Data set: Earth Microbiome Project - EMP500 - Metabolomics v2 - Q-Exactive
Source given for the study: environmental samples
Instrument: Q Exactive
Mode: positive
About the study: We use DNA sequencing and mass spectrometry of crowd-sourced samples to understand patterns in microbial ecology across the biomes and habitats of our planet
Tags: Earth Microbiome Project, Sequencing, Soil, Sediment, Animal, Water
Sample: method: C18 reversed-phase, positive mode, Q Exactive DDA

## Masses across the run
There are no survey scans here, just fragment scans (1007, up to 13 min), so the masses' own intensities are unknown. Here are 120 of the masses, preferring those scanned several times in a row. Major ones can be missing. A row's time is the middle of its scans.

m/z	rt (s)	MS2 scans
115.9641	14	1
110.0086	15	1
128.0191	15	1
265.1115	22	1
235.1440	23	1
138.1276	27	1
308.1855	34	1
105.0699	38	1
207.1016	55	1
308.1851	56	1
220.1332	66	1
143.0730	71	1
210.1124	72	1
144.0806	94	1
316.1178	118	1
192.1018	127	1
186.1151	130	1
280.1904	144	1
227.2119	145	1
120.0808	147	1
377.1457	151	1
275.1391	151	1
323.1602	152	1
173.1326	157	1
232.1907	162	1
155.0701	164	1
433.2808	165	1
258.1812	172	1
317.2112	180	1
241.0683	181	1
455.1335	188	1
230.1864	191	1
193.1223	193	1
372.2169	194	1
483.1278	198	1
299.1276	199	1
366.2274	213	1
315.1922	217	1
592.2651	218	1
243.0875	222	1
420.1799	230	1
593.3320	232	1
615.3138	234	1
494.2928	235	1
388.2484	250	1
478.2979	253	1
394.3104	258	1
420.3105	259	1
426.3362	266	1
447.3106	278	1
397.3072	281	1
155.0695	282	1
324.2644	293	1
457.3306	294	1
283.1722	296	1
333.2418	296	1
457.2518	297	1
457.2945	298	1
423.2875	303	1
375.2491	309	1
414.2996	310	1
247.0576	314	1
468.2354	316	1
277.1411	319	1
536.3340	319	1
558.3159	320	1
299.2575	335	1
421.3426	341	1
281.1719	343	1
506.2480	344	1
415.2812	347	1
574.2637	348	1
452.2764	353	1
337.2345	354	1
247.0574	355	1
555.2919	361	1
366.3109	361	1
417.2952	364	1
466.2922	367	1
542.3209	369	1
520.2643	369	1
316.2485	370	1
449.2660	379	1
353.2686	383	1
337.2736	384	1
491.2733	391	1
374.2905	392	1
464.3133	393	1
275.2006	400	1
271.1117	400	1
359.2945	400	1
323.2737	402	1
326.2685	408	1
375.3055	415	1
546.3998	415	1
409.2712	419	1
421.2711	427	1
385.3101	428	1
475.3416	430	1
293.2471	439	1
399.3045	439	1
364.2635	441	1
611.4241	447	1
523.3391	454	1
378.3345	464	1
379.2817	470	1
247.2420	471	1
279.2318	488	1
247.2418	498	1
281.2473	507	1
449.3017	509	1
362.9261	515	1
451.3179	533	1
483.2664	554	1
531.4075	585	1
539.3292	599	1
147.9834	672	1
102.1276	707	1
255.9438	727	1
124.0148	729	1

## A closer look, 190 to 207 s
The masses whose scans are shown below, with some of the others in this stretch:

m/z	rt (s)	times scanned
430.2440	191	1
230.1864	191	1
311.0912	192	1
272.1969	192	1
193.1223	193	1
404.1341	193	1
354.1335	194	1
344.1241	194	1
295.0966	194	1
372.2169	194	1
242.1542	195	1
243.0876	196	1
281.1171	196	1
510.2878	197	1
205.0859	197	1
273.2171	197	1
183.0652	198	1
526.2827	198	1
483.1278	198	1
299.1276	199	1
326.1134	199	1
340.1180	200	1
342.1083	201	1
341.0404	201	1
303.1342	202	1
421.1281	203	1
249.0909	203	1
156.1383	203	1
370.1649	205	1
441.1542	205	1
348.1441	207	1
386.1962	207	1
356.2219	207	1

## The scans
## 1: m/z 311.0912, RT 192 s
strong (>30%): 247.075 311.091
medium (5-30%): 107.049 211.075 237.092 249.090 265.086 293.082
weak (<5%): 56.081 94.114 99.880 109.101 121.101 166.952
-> Ion C18H15O5+, likely [M+H]+ of C18H14O5; structure open.
Annotated peaks:
- 107.049 C7H7O+
- 211.075 C14H11O2+
- 237.092 C16H13O2+ (C2H2O3 lost)
- 247.075 C17H11O2+ (CH2O2 + H2O lost)
- 249.090 C17H13O2+ (CH2O3 lost)
- 265.086 C17H13O3+ (CH2O2 lost)
- 311.091 C18H15O5+ precursor

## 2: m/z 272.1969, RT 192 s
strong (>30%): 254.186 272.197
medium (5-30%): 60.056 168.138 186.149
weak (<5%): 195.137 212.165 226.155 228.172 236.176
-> Ion C13H26N3O3+, likely [M+H]+ of C13H25N3O3; structure open. A better scan would help confirm this.
Annotated peaks:
- 168.138 C10H18NO+
- 186.149 C10H20NO2+ (C3H6N2O lost)
- 254.186 C13H24N3O2+ (H2O lost)
- 272.197 C13H26N3O3+ precursor

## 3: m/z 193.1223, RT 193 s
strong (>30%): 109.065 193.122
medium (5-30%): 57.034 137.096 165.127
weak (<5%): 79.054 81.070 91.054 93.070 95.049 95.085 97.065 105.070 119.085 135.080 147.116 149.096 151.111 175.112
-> Composition C12H17O2+; not identified further.
Annotated peaks:
- 57.034 C3H5O+
- 91.054 C7H7+
- 95.049 C6H7O+ (C6H10O lost)
- 109.065 C7H9O+ (C5H8O lost)
- 119.085 C9H11+ (C3H6O2 lost)
- 137.096 C9H13O+ (C3H4O lost)
- 147.116 C11H15+ (CH2O2 lost)
- 165.127 C11H17O+ (CO lost)
- 175.112 C12H15O+ (H2O lost)
- 193.122 C12H17O2+ precursor

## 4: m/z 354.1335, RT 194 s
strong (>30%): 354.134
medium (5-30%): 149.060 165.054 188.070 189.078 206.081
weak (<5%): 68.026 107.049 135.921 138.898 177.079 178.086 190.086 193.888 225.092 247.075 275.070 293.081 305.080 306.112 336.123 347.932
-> [M+H]+ of Protopine (C20H19NO5); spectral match. CN1CCc2cc3c(cc2C(=O)Cc2ccc4c(c2C1)OCO4)OCO3 Ambiguous: 3-methyl-8,10,20,22-tetraoxa-3-azapentacyclo[15.7.0.0,.0,.0,]tetracosa-1(17),5,7(11),12,18,23-hexaen-14-one (CN1Cc2cc3c(cc2CCC(=O)c2cc4c(cc2C1)OCO4)OCO3) fits too. Compound class: Alkaloids and derivatives > Protopine alkaloids.
Annotated peaks:
- 149.060 C9H9O2+
- 165.054 C9H9O3+
- 178.086 C10H12NO2+
- 188.070 C11H10NO2+
- 189.078 C11H11NO2+•
- 190.086 C11H12NO2+
- 206.081 C11H12NO3+
- 247.075 C17H11O2+
- 275.070 C18H11O3+
- 293.081 C18H13O4+ (C2H7NO lost)
- 305.080 C19H13O4+
- 336.123 C20H18NO4+ (H2O lost)
- 354.134 C20H20NO5+ precursor

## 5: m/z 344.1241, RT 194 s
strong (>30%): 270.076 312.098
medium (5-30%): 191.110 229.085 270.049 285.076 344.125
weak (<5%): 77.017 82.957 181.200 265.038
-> Neutral losses: CH4O to 312.098. Ranked ion formulas (unconfirmed): C17H18N3O5+ 0.83. Top candidate: [M+H]+ of C17H17N3O5. If C17H18N3O5+: assigned ions: 312.098 C16H14N3O4+, 285.076 C16H13O5+, 270.076 C15H12NO4+. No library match.

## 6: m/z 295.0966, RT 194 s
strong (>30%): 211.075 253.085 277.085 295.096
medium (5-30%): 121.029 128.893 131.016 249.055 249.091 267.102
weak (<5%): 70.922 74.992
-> Composition C18H15O4+; not identified further.
Annotated peaks:
- 121.029 C7H5O2+
- 211.075 C14H11O2+ (C4H4O2 lost)
- 249.055 C16H9O3+ (C2H6O lost)
- 249.091 C17H13O2+ (CH2O2 lost)
- 253.085 C16H13O3+ (C2H2O lost)
- 267.102 C17H15O3+ (CO lost)
- 277.085 C18H13O3+ (H2O lost)
- 295.096 C18H15O4+ precursor

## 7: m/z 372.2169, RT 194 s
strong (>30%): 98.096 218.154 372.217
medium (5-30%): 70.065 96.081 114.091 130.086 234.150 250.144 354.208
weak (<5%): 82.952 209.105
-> Composition C22H30NO4+; not identified further.
Annotated peaks:
- 70.065 C4H8N+
- 96.081 C6H10N+
- 98.096 C6H12N+
- 114.091 C6H12NO+
- 130.086 C6H12NO2+
- 218.154 C14H20NO+
- 234.150 C14H20NO2+
- 250.144 C14H20NO3+
- 372.217 C22H30NO4+ precursor

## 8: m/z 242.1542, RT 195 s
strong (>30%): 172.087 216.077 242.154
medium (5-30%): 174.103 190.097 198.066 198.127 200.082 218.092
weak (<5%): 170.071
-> Low-mass fragments fit 174.103 C10H12N3+, 172.087 C10H10N3+. No formula scored well. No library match.

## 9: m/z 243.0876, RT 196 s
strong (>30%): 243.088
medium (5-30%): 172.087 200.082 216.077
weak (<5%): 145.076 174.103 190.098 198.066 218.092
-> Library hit: lumichrome; C12H10N4O2; [M+H]+; n1c(O)nc2nc3cc(C)c(C)cc3nc2c1O. Class: Organoheterocyclic compounds / Pteridines and derivatives.
Annotated peaks:
- 172.087 C10H10N3+ (C2HNO2 lost)
- 198.066 C11H8N3O+ (CH3NO lost)
- 200.082 C11H10N3O+ (HNCO lost)
- 216.077 C11H10N3O2+ (HCN lost)
- 243.088 C12H11N4O2+ precursor

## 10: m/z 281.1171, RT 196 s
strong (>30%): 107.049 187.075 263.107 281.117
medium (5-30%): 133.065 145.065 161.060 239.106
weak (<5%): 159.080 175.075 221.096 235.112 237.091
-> Composition C18H17O3+; not identified further.
Annotated peaks:
- 107.049 C7H7O+
- 133.065 C9H9O+
- 145.065 C10H9O+
- 159.080 C11H11O+
- 161.060 C10H9O2+
- 187.075 C12H11O2+ (C6H6O lost)
- 235.112 C17H15O+ (CH2O2 lost)
- 239.106 C16H15O2+ (C2H2O lost)
- 263.107 C18H15O2+ (H2O lost)
- 281.117 C18H17O3+ precursor

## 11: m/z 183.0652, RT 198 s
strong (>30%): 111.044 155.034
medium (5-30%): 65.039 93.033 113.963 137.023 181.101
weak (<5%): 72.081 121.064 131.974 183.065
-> Neutral formula C9H10O4 ([M+H]+); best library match Ethyl 3,4-dihydroxybenzoate, SMILES O=C(OCC)c1ccc(O)c(O)c1. (Benzene and substituted derivatives).
Annotated peaks:
- 65.039 C5H5+
- 111.044 C6H7O2+ (C3H4O2 lost)
- 121.064 C8H9O+ (CH2O3 lost)
- 137.023 C7H5O3+ (C2H6O lost)
- 155.034 C7H7O4+ (C2H4 lost)
- 183.065 C9H11O4+ precursor

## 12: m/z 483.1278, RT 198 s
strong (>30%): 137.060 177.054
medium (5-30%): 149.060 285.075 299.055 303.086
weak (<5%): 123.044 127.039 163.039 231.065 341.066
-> Ion C25H23O10+, likely [M+H]+ of C25H22O10; structure open.
Annotated peaks:
- 137.060 C8H9O2+
- 149.060 C9H9O2+
- 177.054 C10H9O3+
- 285.075 C16H13O5+
- 299.055 C16H11O6+
- 303.086 C16H15O6+

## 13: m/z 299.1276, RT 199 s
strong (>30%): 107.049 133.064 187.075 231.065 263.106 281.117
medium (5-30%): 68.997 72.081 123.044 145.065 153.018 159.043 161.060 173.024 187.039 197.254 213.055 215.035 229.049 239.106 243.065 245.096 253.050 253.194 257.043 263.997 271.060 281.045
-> Composition C18H19O4+; not identified further. Likely class: Furanoid lignans.
Annotated peaks:
- 68.997 C3HO2+
- 107.049 C7H7O+
- 123.044 C7H7O2+
- 133.064 C9H9O+
- 145.065 C10H9O+
- 153.018 C7H5O4+
- 159.043 C10H7O2+
- 161.060 C10H9O2+
- 187.039 C11H7O3+
- 187.075 C12H11O2+
- 213.055 C13H9O3+ (C5H10O lost)
- 215.035 C12H7O4+ (C6H12 lost)
- 229.049 C13H9O4+ (C5H10 lost)
- 231.065 C13H11O4+ (C5H8 lost)
- 239.106 C16H15O2+ (C2H4O2 lost)
- 243.065 C14H11O4+ (C4H8 lost)
- 245.096 C18H13O+ (3 H2O lost)
- 263.106 C18H15O2+ (2 H2O lost)
- 281.117 C18H17O3+ (H2O lost)

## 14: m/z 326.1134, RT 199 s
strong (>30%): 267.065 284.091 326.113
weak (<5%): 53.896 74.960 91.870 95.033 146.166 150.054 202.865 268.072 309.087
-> Best ion formula, uncertain: C17H16N3O4+.
Annotated peaks:
- 95.033 C2H7O4+
- 150.054 C8H8NO2+
- 267.065 C16H11O4+ (CH5N3 lost)
- 284.091 C16H14NO4+ (CH2N2 lost)
- 309.087 C17H13N2O4+ (NH3 lost)
- 326.113 C17H16N3O4+ precursor

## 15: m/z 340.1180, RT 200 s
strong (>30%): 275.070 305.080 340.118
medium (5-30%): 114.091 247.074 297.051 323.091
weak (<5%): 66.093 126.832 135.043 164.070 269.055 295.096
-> Composition C19H18NO5+; not identified further.
Annotated peaks:
- 247.074 C17H11O2+ (C2H7NO3 lost)
- 275.070 C18H11O3+
- 305.080 C19H13O4+ (H2O + NH3 lost)
- 323.091 C19H15O5+ (NH3 lost)
- 340.118 C19H18NO5+ precursor

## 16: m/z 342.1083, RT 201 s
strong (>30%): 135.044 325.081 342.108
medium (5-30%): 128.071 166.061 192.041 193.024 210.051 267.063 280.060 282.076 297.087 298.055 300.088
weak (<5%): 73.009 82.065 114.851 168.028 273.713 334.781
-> Best ion formula, uncertain: C17H16N3O5+.
Annotated peaks:
- 82.065 C5H8N+
- 128.071 C6H10NO2+
- 135.044 C8H7O2+
- 166.061 C7H8N3O2+
- 168.028 C7H6NO4+
- 192.041 C8H6N3O3+
- 193.024 C8H5N2O4+
- 210.051 C8H8N3O4+
- 267.063 C14H9N3O3+•
- 280.060 C16H10NO4+ (CH6N2O lost)
- 282.076 C16H12NO4+ (CH4N2O lost)
- 297.087 C16H13N2O4+ (CH3NO lost)
- 325.081 C17H13N2O5+ (NH3 lost)
- 342.108 C17H16N3O5+ precursor

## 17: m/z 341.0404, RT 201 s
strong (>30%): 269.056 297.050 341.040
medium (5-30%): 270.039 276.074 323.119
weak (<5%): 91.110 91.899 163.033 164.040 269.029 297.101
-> Neutral losses: CO2 to 297.050. Ranked ion formulas (unconfirmed): C16H9N2O7+ 0.53. Top candidate: [M+H]+ of C16H8N2O7. If C16H9N2O7+: assigned ions: 297.050 C15H9N2O5+, 270.039 C14H8NO5+, 269.056 C14H9N2O4+. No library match.

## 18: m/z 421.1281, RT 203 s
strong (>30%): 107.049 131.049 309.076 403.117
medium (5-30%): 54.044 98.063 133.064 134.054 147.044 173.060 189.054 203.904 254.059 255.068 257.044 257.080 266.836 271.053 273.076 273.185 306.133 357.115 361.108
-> Ion C24H21O7+, likely [M+H]+ of C24H20O7; structure open.
Annotated peaks:
- 107.049 C7H7O+
- 131.049 C9H7O+
- 133.064 C9H9O+
- 147.044 C9H7O2+
- 173.060 C11H9O2+
- 189.054 C11H9O3+
- 257.044 C14H9O5+
- 257.080 C15H13O4+
- 273.076 C15H13O5+
- 309.076 C18H13O5+
- 361.108 C22H17O5+ (C2H4O2 lost)
- 403.117 C24H19O6+ (H2O lost)

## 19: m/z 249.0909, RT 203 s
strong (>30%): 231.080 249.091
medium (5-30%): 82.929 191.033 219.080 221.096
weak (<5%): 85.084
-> Ion C17H13O2+, likely [M+H]+ of C17H12O2; structure open.
Annotated peaks:
- 219.080 C16H11O+ (CH2O lost)
- 221.096 C16H13O+ (CO lost)
- 231.080 C17H11O+ (H2O lost)
- 249.091 C17H13O2+ precursor

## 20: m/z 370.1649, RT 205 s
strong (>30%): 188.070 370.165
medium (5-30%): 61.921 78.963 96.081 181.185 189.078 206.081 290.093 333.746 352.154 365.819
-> Composition C21H24NO5+; not identified further.
Annotated peaks:
- 96.081 C6H10N+
- 188.070 C11H10NO2+
- 189.078 C11H11NO2+•
- 206.081 C11H12NO3+
- 290.093 C19H14O3+•
- 352.154 C21H22NO4+ (H2O lost)
- 370.165 C21H24NO5+ precursor

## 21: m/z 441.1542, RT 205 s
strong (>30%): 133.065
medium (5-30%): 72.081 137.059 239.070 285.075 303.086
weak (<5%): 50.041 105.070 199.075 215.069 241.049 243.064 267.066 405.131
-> Best ion formula, uncertain: C24H25O8+.
Annotated peaks:
- 133.065 C9H9O+
- 137.059 C8H9O2+
- 239.070 C15H11O3+
- 243.064 C14H11O4+
- 267.066 C16H11O4+
- 285.075 C16H13O5+
- 303.086 C16H15O6+

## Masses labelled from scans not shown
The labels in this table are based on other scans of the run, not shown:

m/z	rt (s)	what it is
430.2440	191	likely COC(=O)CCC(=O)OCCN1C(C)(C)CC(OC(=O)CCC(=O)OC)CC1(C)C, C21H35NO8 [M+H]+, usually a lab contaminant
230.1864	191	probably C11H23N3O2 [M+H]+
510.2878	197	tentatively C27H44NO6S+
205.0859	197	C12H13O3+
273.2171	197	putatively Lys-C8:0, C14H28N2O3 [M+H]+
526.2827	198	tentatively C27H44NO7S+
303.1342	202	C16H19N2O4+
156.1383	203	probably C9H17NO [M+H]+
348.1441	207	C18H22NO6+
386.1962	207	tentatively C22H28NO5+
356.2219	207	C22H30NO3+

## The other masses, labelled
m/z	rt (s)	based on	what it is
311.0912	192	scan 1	probably C18H14O5 [M+H]+
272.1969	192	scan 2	probably C13H25N3O3 [M+H]+
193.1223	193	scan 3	C12H17O2+
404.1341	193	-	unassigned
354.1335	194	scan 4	putatively Protopine or an isomer, C20H19NO5 [M+H]+
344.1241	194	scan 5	unassigned
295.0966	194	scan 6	C18H15O4+
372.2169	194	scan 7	C22H30NO4+
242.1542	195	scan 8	unassigned
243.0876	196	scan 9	putatively lumichrome, C12H10N4O2 [M+H]+
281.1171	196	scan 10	C18H17O3+
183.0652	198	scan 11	putatively Ethyl 3,4-dihydroxybenzoate, C9H10O4 [M+H]+
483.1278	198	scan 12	probably C25H22O10 [M+H]+
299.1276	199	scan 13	C18H19O4+
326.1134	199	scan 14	tentatively C17H16N3O4+
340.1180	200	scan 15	C19H18NO5+
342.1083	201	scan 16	tentatively C17H16N3O5+
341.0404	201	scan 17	unassigned
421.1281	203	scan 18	probably C24H20O7 [M+H]+
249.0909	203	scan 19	probably C17H12O2 [M+H]+
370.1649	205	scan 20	C21H24NO5+
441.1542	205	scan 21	tentatively C24H25O8+